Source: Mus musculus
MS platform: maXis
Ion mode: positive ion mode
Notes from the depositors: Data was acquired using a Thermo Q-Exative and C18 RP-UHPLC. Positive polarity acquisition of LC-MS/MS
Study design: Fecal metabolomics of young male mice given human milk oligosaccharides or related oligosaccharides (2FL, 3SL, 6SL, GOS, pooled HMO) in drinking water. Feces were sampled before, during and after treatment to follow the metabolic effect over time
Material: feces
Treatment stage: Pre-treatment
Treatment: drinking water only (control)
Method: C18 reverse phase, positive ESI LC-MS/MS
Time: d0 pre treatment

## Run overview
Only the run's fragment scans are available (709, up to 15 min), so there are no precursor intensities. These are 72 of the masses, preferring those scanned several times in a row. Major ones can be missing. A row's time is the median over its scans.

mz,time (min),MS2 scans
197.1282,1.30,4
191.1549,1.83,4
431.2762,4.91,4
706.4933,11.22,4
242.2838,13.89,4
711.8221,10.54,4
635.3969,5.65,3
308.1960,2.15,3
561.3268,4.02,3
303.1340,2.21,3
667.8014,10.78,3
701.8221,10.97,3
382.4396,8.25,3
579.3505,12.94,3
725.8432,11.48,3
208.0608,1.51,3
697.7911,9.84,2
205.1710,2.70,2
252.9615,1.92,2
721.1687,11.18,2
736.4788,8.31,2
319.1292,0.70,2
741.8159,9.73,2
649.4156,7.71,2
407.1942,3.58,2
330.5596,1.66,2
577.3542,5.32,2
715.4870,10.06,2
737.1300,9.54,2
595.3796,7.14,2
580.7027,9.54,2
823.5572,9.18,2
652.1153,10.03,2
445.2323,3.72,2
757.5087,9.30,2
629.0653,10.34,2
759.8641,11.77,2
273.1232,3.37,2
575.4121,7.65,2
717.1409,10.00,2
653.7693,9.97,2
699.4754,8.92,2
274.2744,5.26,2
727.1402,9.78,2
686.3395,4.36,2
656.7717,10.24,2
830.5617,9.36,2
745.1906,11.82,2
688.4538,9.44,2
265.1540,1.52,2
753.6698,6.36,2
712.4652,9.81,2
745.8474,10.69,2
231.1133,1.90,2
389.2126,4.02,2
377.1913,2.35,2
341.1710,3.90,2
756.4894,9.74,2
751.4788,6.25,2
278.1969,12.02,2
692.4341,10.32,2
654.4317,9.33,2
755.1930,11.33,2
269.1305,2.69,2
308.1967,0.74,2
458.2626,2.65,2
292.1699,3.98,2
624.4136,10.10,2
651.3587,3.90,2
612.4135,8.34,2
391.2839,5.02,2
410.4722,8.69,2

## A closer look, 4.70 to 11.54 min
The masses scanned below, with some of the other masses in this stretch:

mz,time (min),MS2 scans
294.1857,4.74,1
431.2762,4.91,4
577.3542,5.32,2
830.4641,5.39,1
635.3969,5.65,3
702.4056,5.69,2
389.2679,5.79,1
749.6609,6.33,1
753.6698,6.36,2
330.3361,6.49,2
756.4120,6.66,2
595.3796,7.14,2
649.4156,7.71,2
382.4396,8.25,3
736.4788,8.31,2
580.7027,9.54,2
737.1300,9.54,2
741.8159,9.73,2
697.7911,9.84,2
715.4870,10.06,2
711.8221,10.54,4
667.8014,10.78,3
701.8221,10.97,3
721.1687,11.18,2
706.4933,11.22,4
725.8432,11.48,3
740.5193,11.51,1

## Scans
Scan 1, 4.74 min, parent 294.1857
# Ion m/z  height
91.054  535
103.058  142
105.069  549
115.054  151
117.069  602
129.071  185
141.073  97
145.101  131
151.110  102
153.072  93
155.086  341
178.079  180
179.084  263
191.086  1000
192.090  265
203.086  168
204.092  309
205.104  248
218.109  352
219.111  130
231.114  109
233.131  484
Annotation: Composition C20H24NO+; not identified further. Likely class: Dibenzocycloheptenes. This scan alone may not settle the call.
Fragment ions: 218.109: C17H14+•; 191.086: C15H11+ (C5H13NO lost); 155.086: C12H11+ (C8H13NO lost); 145.101: C11H13+ (C9H11NO lost); 129.071: C10H9+ (C10H15NO lost); 117.069: C9H9+ (C11H15NO lost); 115.054: C9H7+ (C11H17NO lost); 91.054: C7H7+

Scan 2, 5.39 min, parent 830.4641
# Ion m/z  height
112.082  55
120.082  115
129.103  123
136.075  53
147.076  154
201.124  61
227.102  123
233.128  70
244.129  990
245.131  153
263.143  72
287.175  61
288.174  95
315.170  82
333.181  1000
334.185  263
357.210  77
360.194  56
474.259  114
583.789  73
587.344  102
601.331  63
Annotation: Small ions: 147.076 C5H11N2O3+, 129.103 C6H13N2O+, 120.082 C8H10N+.

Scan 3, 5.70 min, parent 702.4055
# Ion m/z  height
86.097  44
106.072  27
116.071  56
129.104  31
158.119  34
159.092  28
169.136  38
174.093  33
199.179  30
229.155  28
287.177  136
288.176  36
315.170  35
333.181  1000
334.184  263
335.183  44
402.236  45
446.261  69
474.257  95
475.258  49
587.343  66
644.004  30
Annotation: Small ions: 116.071 C5H10NO2+.

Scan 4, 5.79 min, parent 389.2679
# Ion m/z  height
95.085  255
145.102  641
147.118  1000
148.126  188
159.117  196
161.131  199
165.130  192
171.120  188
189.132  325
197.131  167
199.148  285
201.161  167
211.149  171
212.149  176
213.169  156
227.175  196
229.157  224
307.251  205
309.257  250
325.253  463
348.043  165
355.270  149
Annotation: Best ion formula, uncertain: C24H37O4+.

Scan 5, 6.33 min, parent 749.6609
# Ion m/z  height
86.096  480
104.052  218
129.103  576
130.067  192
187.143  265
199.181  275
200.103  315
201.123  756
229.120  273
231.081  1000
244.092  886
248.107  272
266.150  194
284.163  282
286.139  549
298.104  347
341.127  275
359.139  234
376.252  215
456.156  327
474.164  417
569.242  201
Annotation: Small ions: 129.103 C6H13N2O+, 86.096 C5H12N+.

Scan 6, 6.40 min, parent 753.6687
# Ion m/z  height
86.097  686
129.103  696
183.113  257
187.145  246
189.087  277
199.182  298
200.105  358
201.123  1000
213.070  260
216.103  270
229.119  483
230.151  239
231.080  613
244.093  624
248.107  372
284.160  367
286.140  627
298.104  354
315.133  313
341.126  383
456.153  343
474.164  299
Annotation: Small ions: 129.103 C6H13N2O+, 86.097 C5H12N+.

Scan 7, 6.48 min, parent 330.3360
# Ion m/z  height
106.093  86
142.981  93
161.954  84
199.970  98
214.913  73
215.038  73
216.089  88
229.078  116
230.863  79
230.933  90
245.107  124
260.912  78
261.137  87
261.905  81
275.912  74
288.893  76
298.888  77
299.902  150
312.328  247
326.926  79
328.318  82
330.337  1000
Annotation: Best ion formula, uncertain: C20H44NO2+. This scan alone may not settle the call.

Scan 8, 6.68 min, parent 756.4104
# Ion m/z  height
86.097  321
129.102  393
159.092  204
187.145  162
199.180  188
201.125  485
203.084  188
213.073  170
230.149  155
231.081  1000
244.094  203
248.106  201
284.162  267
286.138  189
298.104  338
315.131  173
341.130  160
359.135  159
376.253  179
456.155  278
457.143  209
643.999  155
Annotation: Small ions: 159.092 C10H11N2+, 86.097 C5H12N+.

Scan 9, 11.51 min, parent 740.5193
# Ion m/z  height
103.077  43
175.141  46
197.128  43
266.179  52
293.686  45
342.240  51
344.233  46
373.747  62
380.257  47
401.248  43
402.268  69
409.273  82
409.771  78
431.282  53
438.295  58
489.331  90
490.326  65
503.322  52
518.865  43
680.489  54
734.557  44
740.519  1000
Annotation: Best ion formula, uncertain: C39H76NNaO8P+. Another ion of the same compound would help confirm this.

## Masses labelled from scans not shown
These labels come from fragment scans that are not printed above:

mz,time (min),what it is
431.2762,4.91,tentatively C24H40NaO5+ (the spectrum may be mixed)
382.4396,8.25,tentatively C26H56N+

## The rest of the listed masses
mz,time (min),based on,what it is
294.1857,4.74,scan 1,probably C20H24NO+
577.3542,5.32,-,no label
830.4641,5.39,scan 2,no label
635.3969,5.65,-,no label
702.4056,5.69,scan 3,no label
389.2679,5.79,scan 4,tentatively C24H37O4+
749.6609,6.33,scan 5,no label
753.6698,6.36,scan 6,no label
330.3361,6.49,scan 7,tentatively C20H44NO2+
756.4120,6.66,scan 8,no label
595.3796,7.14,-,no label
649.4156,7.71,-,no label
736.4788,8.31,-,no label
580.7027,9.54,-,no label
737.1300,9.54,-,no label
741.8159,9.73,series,"likely a PEG-type polymer or detergent, one of a series with steps of C2H4O"
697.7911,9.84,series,"likely a PEG-type polymer or detergent, one of a series with steps of C2H4O"
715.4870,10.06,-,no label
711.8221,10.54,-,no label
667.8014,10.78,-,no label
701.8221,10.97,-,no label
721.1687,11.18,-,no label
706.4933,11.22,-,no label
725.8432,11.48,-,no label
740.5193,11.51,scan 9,tentatively C39H76NNaO8P+